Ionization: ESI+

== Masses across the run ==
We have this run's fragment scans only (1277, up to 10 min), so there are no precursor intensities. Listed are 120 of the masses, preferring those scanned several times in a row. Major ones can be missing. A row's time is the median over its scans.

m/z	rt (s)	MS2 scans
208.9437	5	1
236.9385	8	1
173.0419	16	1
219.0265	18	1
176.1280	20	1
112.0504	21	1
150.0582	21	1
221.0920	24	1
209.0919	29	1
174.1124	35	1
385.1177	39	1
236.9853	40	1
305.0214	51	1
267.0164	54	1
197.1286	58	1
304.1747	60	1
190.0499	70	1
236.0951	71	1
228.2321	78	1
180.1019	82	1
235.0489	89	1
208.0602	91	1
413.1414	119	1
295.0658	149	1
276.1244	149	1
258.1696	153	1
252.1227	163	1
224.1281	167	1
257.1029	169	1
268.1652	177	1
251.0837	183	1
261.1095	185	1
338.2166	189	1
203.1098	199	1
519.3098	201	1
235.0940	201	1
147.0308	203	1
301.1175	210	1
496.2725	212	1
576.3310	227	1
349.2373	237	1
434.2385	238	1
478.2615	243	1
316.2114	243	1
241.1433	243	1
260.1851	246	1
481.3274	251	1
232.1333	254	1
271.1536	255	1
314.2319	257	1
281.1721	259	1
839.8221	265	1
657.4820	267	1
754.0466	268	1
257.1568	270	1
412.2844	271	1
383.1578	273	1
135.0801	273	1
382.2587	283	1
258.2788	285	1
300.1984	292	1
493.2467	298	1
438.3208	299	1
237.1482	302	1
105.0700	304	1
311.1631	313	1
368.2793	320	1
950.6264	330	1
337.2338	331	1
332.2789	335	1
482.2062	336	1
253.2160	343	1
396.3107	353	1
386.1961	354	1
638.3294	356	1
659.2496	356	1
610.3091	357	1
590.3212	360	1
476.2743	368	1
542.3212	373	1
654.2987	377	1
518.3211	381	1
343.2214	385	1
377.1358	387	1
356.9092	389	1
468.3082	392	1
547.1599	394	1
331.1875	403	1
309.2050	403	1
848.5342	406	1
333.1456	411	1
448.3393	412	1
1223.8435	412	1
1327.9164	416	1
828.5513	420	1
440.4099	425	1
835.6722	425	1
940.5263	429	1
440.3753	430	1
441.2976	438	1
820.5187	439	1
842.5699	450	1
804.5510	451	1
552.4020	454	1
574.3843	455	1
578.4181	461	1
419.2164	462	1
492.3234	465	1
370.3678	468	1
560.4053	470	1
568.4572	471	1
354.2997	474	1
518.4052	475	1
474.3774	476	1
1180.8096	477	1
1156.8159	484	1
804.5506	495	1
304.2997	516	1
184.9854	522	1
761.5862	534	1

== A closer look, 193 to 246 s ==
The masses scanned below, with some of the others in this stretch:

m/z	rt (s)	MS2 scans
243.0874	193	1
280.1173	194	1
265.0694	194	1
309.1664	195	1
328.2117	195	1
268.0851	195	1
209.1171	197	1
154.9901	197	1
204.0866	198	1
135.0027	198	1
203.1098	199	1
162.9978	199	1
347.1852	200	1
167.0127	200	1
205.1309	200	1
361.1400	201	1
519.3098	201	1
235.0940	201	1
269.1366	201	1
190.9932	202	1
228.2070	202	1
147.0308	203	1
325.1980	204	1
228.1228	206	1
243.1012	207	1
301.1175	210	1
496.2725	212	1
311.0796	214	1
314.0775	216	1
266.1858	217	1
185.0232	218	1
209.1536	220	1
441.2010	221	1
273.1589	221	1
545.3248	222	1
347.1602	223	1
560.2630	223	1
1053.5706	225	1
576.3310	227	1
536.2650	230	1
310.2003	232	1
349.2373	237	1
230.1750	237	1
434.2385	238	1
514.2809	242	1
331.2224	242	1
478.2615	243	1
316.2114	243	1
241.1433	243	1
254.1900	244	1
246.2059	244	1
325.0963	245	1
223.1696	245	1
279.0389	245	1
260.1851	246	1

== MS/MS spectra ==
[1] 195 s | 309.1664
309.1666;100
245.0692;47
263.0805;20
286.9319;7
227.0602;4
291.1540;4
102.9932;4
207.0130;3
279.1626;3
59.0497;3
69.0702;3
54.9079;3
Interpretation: Small ions: 69.0702 C5H9+, 59.0497 C3H7O+.

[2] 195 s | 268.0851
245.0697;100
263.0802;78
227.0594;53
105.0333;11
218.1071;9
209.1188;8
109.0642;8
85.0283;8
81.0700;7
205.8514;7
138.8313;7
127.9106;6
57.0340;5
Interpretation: Small ions: 85.0283 C4H5O2+, 81.0700 C6H9+, 57.0340 C3H5O+.

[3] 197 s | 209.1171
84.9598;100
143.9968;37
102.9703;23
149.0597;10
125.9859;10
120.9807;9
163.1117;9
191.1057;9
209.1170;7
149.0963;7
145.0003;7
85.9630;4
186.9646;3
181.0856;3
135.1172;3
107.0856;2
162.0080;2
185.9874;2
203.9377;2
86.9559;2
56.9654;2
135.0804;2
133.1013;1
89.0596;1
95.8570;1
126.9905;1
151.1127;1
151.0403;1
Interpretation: Ion formula C12H17O3+; adduct and structure open. This scan alone may not settle the call. Much of the strong signal is not assigned to this ion.

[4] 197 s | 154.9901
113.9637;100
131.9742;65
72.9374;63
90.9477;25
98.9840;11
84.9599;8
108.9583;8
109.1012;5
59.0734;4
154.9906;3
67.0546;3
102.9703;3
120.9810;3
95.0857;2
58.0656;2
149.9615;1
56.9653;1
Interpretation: Likely inorganic or metal-containing ion. Confidence 0.80.

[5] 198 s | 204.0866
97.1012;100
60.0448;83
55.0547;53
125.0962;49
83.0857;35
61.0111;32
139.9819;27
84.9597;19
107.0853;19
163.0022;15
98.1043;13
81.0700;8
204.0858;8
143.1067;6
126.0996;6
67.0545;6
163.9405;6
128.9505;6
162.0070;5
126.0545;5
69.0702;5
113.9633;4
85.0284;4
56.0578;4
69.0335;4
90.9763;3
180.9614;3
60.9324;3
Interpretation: Tentative composition C8H14NO5+. This scan alone may not settle the call. Confidence 0.69.
Fragment ions: 55.0547 C4H7+ | 60.0448 C2H6NO+ | 67.0545 C5H7+ | 69.0702 C5H9+ | 81.0700 C6H9+ | 83.0857 C6H11+ | 85.0284 C4H5O2+ | 97.1012 C7H13+ | 126.0545 C6H8NO2+ loss of C2H6O3 | 204.0858 C8H14NO5+ precursor

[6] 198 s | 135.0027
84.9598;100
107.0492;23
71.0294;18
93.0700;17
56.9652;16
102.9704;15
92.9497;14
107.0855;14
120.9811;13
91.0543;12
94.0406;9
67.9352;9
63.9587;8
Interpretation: No annotation.

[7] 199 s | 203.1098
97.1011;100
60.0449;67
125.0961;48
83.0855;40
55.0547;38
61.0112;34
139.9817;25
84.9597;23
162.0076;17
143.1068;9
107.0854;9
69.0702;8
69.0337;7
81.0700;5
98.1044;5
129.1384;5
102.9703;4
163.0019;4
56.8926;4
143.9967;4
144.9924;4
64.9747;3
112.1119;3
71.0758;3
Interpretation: Ion formula C10H19O2S+; adduct and structure open. This scan alone may not settle the call. Confidence 0.96.
Fragment ions: 55.0547 C4H7+ | 61.0112 C2H5S+ | 69.0337 C4H5O+ | 69.0702 C5H9+ | 81.0700 C6H9+ | 83.0855 C6H11+ | 97.1011 C7H13+ | 107.0854 C8H11+ | 125.0961 C8H13O+ loss of C2H6OS | 143.1068 C8H15O2+ loss of C2H4S

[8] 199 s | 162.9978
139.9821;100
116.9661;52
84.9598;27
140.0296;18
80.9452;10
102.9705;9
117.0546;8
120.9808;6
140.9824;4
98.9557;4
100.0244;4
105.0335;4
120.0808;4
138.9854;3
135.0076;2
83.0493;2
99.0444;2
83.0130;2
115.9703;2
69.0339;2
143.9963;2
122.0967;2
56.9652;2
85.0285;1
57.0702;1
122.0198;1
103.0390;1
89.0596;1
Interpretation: Likely inorganic or metal-containing ion. This scan alone may not settle the call. Confidence 0.78.

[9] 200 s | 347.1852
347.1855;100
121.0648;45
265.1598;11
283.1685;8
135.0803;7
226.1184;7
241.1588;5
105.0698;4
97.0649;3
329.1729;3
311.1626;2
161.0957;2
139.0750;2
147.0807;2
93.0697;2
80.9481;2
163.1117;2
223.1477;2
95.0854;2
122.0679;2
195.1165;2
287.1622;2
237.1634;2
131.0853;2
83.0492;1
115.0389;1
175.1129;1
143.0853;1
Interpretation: Ion C20H27O5+, likely [M+H]+ of C20H26O5; structure open. Confidence 0.90.
Possible structures for C20H26O5 [M+H]+ (probability): CC12CCC(=O)C=C1CCC1C2C(=O)CC2(C)C1CCC2(O)C(=O)O 0.42 | CC12CC(C(=O)O)C(=O)C=C1CCC1C2C(=O)CC2(C)C(O)CCC12 0.06 | CC12CCC(=O)C=C1CCC1C2C(O)CC23OC2(C(=O)CO)CCC13 0.04 | not listed 0.48
Fragment ions: 93.0697 C7H9+ | 97.0649 C6H9O+ | 105.0698 C8H9+ | 121.0648 C8H9O+ | 135.0803 C9H11O+ | 139.0750 C8H11O2+ | 147.0807 C10H11O+ | 161.0957 C11H13O+ | 163.1117 C11H15O+ | 223.1477 C17H19+ | 241.1588 C17H21O+ | 283.1685 C19H23O2+ loss of CH2O2 + H2O | 347.1855 C20H27O5+ precursor

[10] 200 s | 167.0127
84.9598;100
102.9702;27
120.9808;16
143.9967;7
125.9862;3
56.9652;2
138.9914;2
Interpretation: Likely inorganic or metal-containing ion. Confidence 0.80.

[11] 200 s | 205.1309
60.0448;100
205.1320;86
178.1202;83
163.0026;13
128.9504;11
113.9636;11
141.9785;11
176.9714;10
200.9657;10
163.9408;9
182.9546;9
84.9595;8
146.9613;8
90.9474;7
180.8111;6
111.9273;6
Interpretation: Ion formula C10H18N2NaO+; adduct and structure open. This scan alone may not settle the call. Confidence 0.93.
Fragment ions: 60.0448 C2H6NO+ | 178.1202 C9H17NNaO+ loss of HCN | 205.1320 C10H18N2NaO+ precursor

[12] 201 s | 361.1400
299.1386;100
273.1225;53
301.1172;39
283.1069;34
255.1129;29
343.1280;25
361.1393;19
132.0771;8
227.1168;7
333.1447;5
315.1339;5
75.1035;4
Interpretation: Ion C18H21N2O6+, likely [M+H]+ of C18H20N2O6; structure open. Confidence 0.74.
Fragment ions: 255.1129 C15H15N2O2+ | 273.1225 C15H17N2O3+ loss of C3H4O3 | 283.1069 C16H15N2O3+ loss of C2H6O3 | 299.1386 C17H19N2O3+ loss of CH2O3 | 301.1172 C16H17N2O4+ loss of C2H4O2 | 315.1339 C17H19N2O4+ loss of CH2O2 | 333.1447 C17H21N2O5+ loss of CO | 343.1280 C18H19N2O5+ loss of H2O | 361.1393 C18H21N2O6+ precursor

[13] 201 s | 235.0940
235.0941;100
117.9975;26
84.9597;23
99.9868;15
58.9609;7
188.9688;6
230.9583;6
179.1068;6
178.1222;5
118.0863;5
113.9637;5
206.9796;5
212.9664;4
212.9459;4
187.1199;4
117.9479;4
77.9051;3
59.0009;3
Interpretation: Ion formula C11H16NaO4+; adduct and structure open. Another ion of the same compound would help confirm this.

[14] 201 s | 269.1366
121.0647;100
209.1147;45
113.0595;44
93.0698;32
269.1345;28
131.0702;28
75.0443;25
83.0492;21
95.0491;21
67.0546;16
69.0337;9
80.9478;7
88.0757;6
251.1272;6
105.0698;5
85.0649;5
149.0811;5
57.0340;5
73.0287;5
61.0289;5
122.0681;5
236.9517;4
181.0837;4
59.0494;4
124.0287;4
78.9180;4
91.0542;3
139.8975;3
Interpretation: Ranked ion formulas (unconfirmed): C12H22NaO5+, score 0.16. Neutral losses: C2H4O2 to 209.1147. Small ions: 149.0811 C6H13O4+, 131.0702 C6H11O3+, 121.0647 C8H9O+, 113.0595 C6H9O2+, 105.0698 C8H9+, 95.0491 C6H7O+, 93.0698 C7H9+, 88.0757 C4H10NO+, 85.0649 C5H9O+, 83.0492 C5H7O+, 75.0443 C3H7O2+, 69.0337 C4H5O+, 67.0546 C5H7+.

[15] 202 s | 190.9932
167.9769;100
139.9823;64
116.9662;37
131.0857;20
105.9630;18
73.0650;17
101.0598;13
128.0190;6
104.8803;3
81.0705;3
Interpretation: Likely inorganic or metal-containing ion. Confidence 0.80.

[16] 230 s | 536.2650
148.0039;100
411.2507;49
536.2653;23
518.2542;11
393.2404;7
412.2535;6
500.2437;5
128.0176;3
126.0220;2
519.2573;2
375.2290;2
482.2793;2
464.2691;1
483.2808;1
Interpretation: Level 2: C26H43NO7S | [M+Na]+ | CC(CCC(=O)NCCS(=O)(=O)O)C1CCC2C3C(O)CC4CC(=O)CCC4(C)C3CC(O)C12C.
Fragment ions: 411.2507 C24H36NaO4+ | 536.2653 C26H43NNaO7S+ precursor

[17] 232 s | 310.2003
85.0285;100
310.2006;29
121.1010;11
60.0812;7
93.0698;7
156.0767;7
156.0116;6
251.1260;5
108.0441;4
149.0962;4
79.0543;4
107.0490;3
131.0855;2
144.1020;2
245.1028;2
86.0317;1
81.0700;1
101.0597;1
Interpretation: Ion formula C17H28NO4+; adduct and structure open. Confidence 0.94. Likely class: Fatty Acyls.
Fragment ions: 60.0812 C3H10N+ | 79.0543 C6H7+ | 85.0285 C4H5O2+ | 93.0698 C7H9+ | 108.0441 C6H6NO+ | 121.1010 C9H13+ | 149.0962 C10H13O+ | 310.2006 C17H28NO4+ precursor

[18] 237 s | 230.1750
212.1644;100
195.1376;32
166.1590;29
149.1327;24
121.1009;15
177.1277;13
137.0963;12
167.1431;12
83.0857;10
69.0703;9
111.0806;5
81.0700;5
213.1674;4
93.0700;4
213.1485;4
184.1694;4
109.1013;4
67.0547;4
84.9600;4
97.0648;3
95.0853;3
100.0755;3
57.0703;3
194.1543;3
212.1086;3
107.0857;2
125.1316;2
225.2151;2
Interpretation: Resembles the [M+H]+ spectrum of a known compound (CCCC(C)CC(CN)CC(=O)O, m/z 188.1645); the precursor differs by +C2H2O. Ion C12H24NO3+, neutral C12H23NO3. The formula is firmer than the structure.
Fragment ions: 57.0703 C4H9+ | 67.0547 C5H7+ | 69.0703 C5H9+ | 81.0700 C6H9+ | 83.0857 C6H11+ | 93.0700 C7H9+ | 95.0853 C7H11+ | 97.0648 C6H9O+ | 100.0755 C5H10NO+ | 107.0857 C8H11+ | 109.1013 C8H13+ | 111.0806 C7H11O+ | 125.1316 C9H17+ | 137.0963 C9H13O+ | 167.1431 C11H19O+ loss of CH5NO2 | 177.1277 C12H17O+ loss of 2 H2O + NH3 | 194.1543 C12H20NO+ loss of 2 H2O | 195.1376 C12H19O2+ loss of H2O + NH3 | 212.1644 C12H22NO2+ loss of H2O | 213.1485 C12H21O3+ loss of NH3

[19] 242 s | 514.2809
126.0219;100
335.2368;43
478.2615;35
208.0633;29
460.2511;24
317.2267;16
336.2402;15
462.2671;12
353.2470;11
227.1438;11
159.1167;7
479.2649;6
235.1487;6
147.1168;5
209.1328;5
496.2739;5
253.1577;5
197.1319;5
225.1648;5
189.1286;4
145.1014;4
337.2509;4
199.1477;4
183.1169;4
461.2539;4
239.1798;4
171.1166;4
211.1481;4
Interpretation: Tentatively 7-oxo-taurodeoxycholate, CC(CCC(=O)NCCS(=O)(=O)O)C1CCC2C3C(=O)CC4CC(O)CCC4(C)C3CC(O)C12C (C26H43NO7S, [M+H]+). Confidence 0.52. Likely class: Steroids and steroid derivatives.
Possible structures for C26H43NO7S [M+H]+ (probability): 7-oxo-taurodeoxycholate, CC(CCC(=O)NCCS(=O)(=O)O)C1CCC2C3C(=O)CC4CC(O)CCC4(C)C3CC(O)C12C 0.52 | not listed 0.48
Fragment ions: 126.0219 C2H8NO3S+ | 145.1014 C11H13+ | 147.1168 C11H15+ | 159.1167 C12H15+ | 197.1319 C15H17+ | 199.1477 C15H19+ | 208.0633 C7H14NO4S+ | 209.1328 C16H17+ | 227.1438 C16H19O+ | 235.1487 C18H19+ | 253.1577 C18H21O+ | 317.2267 C24H29+ | 335.2368 C24H31O+ | 353.2470 C24H33O2+ | 460.2511 C26H38NO4S+ loss of 3 H2O | 478.2615 C26H40NO5S+ loss of 2 H2O | 496.2739 C26H42NO6S+ loss of H2O

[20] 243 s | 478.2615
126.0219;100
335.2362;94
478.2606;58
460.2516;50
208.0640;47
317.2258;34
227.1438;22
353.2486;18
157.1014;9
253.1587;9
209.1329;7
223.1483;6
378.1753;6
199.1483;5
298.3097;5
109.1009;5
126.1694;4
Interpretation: Comes out with scan 19, and together they fit one molecule, C26H43NO7S, as [M+H]+ there and [M+H-2H2O]+ here. The ion is then C26H40NO5S+.
Fragment ions: 109.1009 C8H13+ | 126.0219 C2H8NO3S+ | 157.1014 C12H13+ | 199.1483 C15H19+ | 208.0640 C7H14NO4S+ | 209.1329 C16H17+ | 223.1483 C17H19+ | 227.1438 C16H19O+ | 253.1587 C18H21O+ | 317.2258 C24H29+ | 335.2362 C24H31O+ | 353.2486 C24H33O2+ | 460.2516 C26H38NO4S+ loss of H2O | 478.2606 C26H40NO5S+ precursor

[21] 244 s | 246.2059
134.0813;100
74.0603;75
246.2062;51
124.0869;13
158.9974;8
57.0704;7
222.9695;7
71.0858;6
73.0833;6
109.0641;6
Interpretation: Ion C13H28NO3+, likely [M+H]+ of C13H27NO3; structure open. Confidence 0.89. Likely class: Carboxylic acids and derivatives.
Fragment ions: 57.0704 C4H9+ | 71.0858 C5H11+ | 74.0603 C3H8NO+ | 109.0641 C7H9O+ | 134.0813 C5H12NO3+ | 246.2062 C13H28NO3+ precursor

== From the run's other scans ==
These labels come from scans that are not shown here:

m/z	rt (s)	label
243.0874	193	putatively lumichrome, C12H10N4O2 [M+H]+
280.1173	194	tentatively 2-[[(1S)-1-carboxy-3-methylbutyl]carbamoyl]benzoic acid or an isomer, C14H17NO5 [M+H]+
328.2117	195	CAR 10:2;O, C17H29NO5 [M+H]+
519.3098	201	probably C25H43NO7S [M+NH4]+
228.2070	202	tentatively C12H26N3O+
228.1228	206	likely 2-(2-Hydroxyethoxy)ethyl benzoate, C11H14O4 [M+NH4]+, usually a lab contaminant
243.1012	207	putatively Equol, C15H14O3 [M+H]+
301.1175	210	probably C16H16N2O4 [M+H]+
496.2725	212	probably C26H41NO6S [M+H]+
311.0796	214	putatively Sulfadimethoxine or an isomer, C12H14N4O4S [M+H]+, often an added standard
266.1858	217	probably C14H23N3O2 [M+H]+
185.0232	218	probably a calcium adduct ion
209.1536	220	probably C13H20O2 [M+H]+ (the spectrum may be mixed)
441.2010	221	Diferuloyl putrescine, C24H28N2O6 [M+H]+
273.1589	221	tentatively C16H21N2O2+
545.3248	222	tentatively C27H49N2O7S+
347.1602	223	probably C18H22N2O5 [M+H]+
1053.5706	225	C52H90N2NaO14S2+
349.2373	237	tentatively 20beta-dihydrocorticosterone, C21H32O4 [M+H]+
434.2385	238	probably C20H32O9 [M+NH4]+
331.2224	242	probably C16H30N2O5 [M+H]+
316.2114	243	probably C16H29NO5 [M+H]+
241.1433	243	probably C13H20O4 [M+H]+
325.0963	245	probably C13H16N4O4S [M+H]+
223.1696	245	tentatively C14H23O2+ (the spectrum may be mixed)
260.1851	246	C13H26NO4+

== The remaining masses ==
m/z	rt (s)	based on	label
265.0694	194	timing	probably [M+Na]+ of the molecule that gives 243.0874 (putatively lumichrome)
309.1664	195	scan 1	unassigned
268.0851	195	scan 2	unassigned
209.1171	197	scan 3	probably C12H17O3+ (the spectrum may be mixed)
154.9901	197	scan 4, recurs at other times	probably an inorganic or metal-containing ion (perhaps background, or a peak's tail)
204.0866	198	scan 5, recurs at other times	tentatively C8H14NO5+ (perhaps background, or a peak's tail)
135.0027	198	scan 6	unassigned
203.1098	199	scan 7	probably C10H19O2S+
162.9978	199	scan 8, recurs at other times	probably an inorganic or metal-containing ion (perhaps background, or a peak's tail)
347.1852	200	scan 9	probably C20H26O5 [M+H]+
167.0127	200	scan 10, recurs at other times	probably an inorganic or metal-containing ion (perhaps background, or a peak's tail)
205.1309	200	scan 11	probably C10H18N2NaO+
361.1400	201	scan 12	probably C18H20N2O6 [M+H]+
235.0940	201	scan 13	probably C11H16NaO4+
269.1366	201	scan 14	unassigned
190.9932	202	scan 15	probably an inorganic or metal-containing ion
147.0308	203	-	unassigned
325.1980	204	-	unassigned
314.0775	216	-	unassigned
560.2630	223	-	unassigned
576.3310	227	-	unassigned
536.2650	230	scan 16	putatively CC(CCC(=O)NCCS(=O)(=O)O)C1CCC2C3C(O)CC4CC(=O)CCC4(C)C3CC(O)C12C, C26H43NO7S [M+Na]+
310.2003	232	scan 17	C17H28NO4+
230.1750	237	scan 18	probably C12H23NO3 [M+H]+
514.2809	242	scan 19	tentatively 7-oxo-taurodeoxycholate, C26H43NO7S [M+H]+
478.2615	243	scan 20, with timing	probably [M+H-2H2O]+ of the molecule that gives 514.2809 (tentatively 7-oxo-taurodeoxycholate)
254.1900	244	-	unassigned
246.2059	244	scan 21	probably C13H27NO3 [M+H]+
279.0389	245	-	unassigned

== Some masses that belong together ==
- At 193 s, 2 masses probably come from one molecule, putatively lumichrome (C12H10N4O2): 243.0874 [M+H]+ and 265.0694 [M+Na]+.
- At 242 s, 2 masses probably come from one molecule, tentatively 7-oxo-taurodeoxycholate (C26H43NO7S): 514.2809 [M+H]+ and 478.2615 [M+H-2H2O]+.